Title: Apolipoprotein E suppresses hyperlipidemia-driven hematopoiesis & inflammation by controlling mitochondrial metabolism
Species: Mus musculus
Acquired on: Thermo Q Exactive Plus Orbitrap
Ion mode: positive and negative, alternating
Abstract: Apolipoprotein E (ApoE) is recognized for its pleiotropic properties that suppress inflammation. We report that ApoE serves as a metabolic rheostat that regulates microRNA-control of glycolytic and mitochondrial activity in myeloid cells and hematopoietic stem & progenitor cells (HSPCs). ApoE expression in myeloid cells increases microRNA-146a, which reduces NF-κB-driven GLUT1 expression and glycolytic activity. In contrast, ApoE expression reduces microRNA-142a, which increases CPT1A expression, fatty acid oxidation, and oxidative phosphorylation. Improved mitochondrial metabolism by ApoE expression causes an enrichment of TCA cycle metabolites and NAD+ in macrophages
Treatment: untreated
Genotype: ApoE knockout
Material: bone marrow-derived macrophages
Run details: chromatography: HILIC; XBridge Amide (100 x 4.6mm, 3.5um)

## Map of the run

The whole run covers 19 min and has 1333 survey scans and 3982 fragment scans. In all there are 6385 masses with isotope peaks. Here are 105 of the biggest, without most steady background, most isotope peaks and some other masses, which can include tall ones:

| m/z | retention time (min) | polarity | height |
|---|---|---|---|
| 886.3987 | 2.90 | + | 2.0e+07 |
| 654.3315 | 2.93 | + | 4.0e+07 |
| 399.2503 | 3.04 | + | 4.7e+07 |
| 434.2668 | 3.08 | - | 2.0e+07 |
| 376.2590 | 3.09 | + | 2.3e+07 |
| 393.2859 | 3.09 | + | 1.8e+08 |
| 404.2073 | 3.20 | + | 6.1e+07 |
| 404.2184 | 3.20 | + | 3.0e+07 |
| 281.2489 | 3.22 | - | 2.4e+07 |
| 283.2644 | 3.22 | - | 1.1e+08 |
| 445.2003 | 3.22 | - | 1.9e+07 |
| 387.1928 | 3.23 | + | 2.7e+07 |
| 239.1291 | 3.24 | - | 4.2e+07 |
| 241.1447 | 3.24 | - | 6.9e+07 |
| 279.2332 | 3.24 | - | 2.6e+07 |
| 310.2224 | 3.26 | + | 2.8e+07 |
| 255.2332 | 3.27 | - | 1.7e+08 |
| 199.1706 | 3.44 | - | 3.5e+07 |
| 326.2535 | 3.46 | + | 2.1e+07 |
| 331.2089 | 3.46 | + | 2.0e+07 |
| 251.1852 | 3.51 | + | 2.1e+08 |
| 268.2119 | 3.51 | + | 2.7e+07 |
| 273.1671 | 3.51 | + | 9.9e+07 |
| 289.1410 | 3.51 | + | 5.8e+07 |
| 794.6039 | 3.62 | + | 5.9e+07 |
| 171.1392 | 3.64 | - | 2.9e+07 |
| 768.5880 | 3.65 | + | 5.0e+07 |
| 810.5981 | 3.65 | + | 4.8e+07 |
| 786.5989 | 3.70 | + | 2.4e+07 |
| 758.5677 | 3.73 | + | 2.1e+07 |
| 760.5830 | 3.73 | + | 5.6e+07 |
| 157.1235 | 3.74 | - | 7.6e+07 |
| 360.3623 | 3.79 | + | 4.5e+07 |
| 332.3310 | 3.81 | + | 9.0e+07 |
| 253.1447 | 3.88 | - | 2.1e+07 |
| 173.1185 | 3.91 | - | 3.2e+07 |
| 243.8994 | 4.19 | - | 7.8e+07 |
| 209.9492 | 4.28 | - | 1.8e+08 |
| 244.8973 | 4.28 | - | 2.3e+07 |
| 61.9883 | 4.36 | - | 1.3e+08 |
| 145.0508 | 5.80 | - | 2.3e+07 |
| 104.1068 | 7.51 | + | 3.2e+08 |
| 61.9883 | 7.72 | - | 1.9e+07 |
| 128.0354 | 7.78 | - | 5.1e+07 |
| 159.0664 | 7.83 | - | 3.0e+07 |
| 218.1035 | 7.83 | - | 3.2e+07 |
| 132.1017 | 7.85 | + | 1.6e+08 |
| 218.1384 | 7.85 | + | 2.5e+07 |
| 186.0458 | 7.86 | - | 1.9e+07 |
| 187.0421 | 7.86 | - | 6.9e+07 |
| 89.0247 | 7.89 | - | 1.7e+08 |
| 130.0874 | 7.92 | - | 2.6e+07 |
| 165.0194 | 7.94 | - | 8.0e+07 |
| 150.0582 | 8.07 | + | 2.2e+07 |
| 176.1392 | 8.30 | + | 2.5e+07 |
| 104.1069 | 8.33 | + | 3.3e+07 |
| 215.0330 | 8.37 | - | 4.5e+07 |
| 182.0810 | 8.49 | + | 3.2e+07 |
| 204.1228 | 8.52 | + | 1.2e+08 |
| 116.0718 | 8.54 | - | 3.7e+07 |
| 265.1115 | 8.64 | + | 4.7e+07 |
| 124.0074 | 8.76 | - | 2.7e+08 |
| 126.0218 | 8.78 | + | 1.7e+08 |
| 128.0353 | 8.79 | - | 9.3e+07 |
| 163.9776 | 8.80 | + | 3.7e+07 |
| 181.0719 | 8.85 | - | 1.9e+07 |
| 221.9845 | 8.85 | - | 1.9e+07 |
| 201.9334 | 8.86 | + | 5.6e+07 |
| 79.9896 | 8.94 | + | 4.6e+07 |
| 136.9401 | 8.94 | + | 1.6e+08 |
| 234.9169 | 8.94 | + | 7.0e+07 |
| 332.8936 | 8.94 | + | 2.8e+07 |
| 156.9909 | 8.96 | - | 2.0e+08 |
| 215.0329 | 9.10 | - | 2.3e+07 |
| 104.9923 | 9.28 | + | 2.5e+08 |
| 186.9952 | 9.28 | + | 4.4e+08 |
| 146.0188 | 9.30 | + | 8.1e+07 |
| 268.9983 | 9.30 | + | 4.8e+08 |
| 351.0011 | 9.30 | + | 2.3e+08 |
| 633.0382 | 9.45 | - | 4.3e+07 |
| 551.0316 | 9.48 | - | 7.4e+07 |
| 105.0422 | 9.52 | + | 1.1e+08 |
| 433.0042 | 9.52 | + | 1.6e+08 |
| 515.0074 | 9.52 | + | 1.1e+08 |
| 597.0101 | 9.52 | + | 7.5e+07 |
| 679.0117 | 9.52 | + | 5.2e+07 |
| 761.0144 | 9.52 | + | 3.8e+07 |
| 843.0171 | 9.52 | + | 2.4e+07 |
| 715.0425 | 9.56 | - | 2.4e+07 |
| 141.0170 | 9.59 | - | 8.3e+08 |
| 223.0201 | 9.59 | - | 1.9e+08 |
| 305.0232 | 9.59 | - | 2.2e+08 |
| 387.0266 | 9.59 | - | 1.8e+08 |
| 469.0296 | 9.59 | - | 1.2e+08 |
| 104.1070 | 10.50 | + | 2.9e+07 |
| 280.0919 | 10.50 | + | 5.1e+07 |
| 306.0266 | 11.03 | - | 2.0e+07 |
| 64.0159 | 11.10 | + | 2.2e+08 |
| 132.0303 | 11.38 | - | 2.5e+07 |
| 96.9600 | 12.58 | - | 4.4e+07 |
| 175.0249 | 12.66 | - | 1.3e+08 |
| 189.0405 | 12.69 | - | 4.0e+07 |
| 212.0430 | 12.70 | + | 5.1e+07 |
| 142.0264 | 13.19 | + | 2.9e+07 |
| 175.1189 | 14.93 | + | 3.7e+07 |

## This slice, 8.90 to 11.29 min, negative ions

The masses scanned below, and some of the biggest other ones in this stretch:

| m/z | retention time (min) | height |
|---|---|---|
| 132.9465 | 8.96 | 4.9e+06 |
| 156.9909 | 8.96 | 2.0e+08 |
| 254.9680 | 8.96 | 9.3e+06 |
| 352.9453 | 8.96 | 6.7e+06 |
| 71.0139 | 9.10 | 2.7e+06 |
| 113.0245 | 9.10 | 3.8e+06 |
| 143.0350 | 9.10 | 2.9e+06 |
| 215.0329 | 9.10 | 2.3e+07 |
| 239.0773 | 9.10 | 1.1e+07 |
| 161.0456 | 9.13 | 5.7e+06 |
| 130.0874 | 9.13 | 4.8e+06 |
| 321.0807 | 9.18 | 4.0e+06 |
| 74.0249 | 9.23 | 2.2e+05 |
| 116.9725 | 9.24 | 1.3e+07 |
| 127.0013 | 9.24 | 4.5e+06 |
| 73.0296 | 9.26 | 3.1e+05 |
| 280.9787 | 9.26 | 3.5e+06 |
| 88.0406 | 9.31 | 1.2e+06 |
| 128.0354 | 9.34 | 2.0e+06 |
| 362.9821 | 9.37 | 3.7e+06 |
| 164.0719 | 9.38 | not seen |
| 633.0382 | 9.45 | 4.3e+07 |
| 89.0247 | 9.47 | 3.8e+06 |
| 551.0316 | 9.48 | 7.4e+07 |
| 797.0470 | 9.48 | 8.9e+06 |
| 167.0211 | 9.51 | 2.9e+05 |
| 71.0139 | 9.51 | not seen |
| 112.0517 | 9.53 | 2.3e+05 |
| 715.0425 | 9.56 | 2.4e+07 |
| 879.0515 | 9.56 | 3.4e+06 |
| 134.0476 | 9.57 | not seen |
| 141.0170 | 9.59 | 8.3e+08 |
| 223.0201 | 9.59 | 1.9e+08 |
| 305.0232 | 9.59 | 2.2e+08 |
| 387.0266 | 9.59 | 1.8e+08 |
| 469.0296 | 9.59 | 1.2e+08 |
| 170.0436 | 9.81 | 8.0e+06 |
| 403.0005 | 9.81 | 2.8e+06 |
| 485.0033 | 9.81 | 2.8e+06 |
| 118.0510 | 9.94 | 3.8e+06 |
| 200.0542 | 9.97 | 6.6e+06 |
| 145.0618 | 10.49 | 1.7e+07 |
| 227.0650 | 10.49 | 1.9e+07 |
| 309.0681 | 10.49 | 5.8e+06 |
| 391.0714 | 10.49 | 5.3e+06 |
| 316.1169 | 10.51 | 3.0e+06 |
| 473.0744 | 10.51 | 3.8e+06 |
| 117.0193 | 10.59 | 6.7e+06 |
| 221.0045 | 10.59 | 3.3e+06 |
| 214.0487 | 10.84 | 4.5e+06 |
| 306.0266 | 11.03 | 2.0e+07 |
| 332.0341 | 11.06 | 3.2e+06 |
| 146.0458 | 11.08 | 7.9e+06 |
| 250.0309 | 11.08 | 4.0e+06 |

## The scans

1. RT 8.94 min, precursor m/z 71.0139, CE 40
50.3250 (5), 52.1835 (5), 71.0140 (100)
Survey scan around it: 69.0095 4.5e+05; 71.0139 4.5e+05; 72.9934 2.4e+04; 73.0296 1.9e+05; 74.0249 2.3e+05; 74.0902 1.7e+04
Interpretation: Composition C3H3O2-; not identified further. This ion alone may not settle the call.

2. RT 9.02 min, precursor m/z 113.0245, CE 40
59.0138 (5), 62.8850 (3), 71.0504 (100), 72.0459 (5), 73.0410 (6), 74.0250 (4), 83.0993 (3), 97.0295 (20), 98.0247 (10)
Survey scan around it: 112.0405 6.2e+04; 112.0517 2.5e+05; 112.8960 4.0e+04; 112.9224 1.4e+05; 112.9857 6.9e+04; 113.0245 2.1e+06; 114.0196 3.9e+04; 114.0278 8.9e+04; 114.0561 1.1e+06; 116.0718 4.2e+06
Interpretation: C5H5O3-; most likely C5H6O3 as [M-H]-. No structure assigned. Some main peaks are unassigned, so the spectrum may be mixed.

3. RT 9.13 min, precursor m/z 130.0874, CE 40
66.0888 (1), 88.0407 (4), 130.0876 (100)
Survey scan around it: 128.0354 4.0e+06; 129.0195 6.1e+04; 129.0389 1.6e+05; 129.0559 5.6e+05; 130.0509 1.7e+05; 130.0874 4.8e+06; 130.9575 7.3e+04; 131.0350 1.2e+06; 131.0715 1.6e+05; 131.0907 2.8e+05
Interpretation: Composition C6H12NO2-; not identified further. A better scan would help confirm this.
Fragment ions:
88.0407 C3H6NO2- loss of C3H6
130.0876 precursor

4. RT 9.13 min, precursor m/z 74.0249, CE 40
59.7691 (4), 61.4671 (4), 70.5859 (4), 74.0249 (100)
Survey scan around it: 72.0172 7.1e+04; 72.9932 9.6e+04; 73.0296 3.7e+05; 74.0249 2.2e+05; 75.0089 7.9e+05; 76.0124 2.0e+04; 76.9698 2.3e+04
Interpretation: Composition C2H4NO2-; not identified further. Possibly formed in the source.

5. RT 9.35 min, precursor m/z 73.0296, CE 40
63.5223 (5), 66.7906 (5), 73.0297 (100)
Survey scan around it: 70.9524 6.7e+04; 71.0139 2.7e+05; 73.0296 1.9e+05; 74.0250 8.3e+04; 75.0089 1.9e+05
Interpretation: Tentative composition C3H5O2-. Possibly formed in the source.

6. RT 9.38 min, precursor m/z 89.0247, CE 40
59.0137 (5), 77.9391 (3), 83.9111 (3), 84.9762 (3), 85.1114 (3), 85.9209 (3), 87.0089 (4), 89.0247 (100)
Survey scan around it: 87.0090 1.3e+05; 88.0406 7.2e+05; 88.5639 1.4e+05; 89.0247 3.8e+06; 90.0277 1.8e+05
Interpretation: Composition C3H5O3-; not identified further. A better scan would help confirm this.

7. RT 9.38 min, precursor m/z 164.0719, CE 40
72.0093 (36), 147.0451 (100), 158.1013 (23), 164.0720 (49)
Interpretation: C9H10NO2-; most likely C9H11NO2 as [M-H]-. No structure assigned.
Structure candidates for C9H11NO2 [M-H]-, most likely first:
Phenylalanine, NC(Cc1ccccc1)C(=O)O 0.36
something else 0.64
Fragment ions:
72.0093 C2H2NO2- loss of C7H8
147.0451 C9H7O2- loss of NH3
164.0720 precursor

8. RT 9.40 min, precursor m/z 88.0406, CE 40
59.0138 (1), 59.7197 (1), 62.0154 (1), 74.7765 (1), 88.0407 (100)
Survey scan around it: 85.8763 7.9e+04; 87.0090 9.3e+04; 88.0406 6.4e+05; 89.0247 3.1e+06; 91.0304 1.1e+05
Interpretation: Composition C3H6NO2-; not identified further. A better scan would help confirm this.

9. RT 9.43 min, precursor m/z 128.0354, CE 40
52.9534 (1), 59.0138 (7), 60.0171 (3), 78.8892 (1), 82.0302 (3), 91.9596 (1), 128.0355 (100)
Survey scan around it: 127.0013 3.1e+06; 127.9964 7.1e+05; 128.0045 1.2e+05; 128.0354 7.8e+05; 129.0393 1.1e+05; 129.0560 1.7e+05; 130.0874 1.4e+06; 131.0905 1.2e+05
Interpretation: Tentative composition C5H6NO3-. The spectrum may be mixed.
Fragment ions:
59.0138 C2H3O2- loss of C3H3NO
82.0302 C4H4NO- loss of CH2O2
128.0355 precursor

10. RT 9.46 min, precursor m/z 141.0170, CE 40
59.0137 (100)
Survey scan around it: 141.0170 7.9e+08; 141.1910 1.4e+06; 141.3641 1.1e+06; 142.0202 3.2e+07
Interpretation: Tentative composition C4H6NaO4-. This ion alone may not settle the call.
Fragment ions:
59.0137 C2H3O2- loss of C2H3NaO2

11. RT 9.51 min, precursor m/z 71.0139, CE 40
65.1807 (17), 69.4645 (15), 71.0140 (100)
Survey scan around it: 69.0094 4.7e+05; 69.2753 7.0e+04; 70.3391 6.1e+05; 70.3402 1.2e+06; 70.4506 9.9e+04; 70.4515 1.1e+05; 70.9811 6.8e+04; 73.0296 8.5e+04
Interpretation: Tentative composition C3H3O2-. This ion alone may not settle the call.

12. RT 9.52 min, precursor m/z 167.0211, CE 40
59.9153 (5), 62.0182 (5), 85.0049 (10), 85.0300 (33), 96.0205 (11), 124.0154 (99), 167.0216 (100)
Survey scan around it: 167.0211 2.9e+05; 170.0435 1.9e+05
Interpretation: [M-H]- of C5H4N4O3; best candidate, uncertain: Uric acid, O=c1[nH]c(=O)c2[nH]c(O)nc2[nH]1.
Structure candidates for C5H4N4O3 [M-H]-, most likely first:
Uric acid, O=c1[nH]c(=O)c2[nH]c(O)nc2[nH]1 0.51
7-oxido-3,7-dihydropurin-7-ium-2,6-dione, O=c1[nH]c2c(c(=O)[nH]1)[NH+]([O-])C=N2 0.17
7-hydroxy-3,9-dihydropurine-2,8-dione, O=c1ncc2c([nH]1)[nH]c(=O)n2O 0.07
4-hydroxy-3H-purine-2,6-dione, O=C1NC(=O)C2=NC=NC2(O)N1 0.04
2,4-dihydro-1H-pyrazolo[4,3-d]pyrimidine-3,5,7-trione, O=c1[nH]c(=O)c2[nH][nH]c(=O)c2[nH]1 0.04
something else 0.17
Fragment ions:
85.0049 C2HN2O2- loss of C3H2N2O
96.0205 C3H2N3O- loss of C2HNO2
124.0154 C4H2N3O2- loss of HNCO
167.0216 precursor

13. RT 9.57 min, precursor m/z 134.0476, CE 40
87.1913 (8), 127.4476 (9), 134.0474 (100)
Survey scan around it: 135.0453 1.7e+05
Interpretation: Tentative composition C5H4N5-. A better scan would help confirm this.

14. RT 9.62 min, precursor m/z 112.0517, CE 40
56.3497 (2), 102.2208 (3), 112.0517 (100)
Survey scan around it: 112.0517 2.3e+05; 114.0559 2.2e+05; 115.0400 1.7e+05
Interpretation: Tentative composition C4H6N3O-. A better scan would help confirm this.

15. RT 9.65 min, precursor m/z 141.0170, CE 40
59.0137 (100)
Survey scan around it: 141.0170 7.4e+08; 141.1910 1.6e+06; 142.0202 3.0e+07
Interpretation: Tentative composition C4H6NaO4-. This ion alone may not settle the call.
Fragment ions:
59.0137 C2H3O2- loss of C2H3NaO2

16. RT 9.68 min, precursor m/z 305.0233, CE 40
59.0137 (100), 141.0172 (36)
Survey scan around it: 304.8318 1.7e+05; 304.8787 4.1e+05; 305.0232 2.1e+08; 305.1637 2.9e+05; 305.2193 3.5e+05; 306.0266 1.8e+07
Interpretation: Reads as salt cluster ion (C8H12O8Na3-).

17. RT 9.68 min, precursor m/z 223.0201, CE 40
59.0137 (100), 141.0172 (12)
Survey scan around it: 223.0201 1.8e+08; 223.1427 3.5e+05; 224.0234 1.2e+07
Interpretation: Reads as salt cluster ion (C6H9O6Na2-). A better scan would help confirm this.

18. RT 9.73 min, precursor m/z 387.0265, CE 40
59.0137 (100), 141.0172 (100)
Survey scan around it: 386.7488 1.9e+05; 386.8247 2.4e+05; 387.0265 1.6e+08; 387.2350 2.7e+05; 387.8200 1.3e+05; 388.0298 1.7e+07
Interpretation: Reads as salt cluster ion (C10H15O10Na4-).

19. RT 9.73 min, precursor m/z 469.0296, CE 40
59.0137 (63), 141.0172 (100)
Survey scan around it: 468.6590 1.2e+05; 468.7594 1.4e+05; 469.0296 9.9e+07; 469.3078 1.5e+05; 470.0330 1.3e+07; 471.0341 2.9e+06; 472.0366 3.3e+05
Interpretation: Reads as salt cluster ion (C12H18O12Na5-).

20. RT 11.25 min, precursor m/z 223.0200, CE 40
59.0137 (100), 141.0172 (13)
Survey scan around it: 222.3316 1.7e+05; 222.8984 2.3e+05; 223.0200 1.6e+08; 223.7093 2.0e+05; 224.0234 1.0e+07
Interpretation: Reads as salt cluster ion (C6H9O6Na2-).

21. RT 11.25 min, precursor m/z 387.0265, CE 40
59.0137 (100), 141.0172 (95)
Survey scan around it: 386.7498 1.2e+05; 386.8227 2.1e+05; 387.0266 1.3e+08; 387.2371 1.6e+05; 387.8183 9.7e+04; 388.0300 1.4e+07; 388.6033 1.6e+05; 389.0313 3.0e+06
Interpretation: Reads as salt cluster ion (C10H15O10Na4-).

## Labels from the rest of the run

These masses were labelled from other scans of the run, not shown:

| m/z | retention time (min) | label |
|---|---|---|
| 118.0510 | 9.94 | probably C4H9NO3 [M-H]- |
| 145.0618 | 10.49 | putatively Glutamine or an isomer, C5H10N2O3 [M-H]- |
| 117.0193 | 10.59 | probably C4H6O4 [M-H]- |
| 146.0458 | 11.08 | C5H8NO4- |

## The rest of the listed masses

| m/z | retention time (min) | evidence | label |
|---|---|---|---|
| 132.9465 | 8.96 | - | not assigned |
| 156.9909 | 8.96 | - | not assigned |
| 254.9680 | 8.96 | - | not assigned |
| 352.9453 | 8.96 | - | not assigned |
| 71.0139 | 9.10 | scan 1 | probably C3H3O2- |
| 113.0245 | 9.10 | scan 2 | probably C5H6O3 [M-H]- (the spectrum may be mixed) |
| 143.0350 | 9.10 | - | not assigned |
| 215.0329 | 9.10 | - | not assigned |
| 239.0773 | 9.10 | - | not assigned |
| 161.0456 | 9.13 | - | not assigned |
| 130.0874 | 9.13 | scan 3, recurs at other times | probably C6H12NO2- (perhaps background, or a peak's tail) |
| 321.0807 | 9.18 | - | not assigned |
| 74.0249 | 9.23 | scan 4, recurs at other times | probably C2H4NO2- (perhaps background, or a peak's tail) |
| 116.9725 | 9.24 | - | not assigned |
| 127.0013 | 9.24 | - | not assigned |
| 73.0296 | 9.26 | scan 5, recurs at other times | tentatively C3H5O2- (perhaps background, or a peak's tail) |
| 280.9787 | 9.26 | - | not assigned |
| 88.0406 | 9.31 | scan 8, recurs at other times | probably C3H6NO2- (perhaps background, or a peak's tail) |
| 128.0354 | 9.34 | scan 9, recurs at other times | tentatively C5H6NO3- (the spectrum may be mixed) (perhaps background, or a peak's tail) |
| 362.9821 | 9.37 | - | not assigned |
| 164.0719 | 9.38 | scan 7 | probably C9H11NO2 [M-H]- (not in the survey scan, so doubtful) |
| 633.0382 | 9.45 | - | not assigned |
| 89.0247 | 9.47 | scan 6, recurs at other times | probably C3H5O3- (perhaps background, or a peak's tail) |
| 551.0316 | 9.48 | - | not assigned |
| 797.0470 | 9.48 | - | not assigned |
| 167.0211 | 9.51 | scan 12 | tentatively Uric acid, C5H4N4O3 [M-H]- |
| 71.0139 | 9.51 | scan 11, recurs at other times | tentatively C3H3O2- (not in the survey scan, so doubtful) (perhaps background, or a peak's tail) |
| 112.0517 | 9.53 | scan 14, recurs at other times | tentatively C4H6N3O- (perhaps background, or a peak's tail) |
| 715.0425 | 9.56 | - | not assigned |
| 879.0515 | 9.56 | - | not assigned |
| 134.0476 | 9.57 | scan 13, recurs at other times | tentatively C5H4N5- (not in the survey scan, so doubtful) (perhaps background, or a peak's tail) |
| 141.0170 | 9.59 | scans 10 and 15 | tentatively C4H6NaO4- |
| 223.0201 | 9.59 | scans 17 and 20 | probably a salt cluster ion |
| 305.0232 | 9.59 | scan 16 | probably a salt cluster ion |
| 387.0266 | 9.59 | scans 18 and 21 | probably a salt cluster ion |
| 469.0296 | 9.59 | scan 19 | probably a salt cluster ion |
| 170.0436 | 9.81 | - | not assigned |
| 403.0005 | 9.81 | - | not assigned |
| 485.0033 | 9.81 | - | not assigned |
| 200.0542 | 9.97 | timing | probably [M-H+CH3COONa]- of the molecule that gives 118.0510 (C4H9NO3) |
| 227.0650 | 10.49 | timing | probably [M-H+CH3COONa]- of the molecule that gives 145.0618 (putatively Glutamine or an isomer) |
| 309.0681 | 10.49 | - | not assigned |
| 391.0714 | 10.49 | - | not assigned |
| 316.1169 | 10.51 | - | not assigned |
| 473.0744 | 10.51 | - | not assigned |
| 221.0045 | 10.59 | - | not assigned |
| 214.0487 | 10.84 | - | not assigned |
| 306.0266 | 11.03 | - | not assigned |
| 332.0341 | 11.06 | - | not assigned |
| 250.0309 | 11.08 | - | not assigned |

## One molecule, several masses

- At 9.94 min, 2 masses probably come from one molecule, C4H9NO3: 118.0510 [M-H]- and 200.0542 [M-H+CH3COONa]-.
- At 10.49 min, 2 masses probably come from one molecule, putatively Glutamine or an isomer (C5H10N2O3): 145.0618 [M-H]- and 227.0650 [M-H+CH3COONa]-.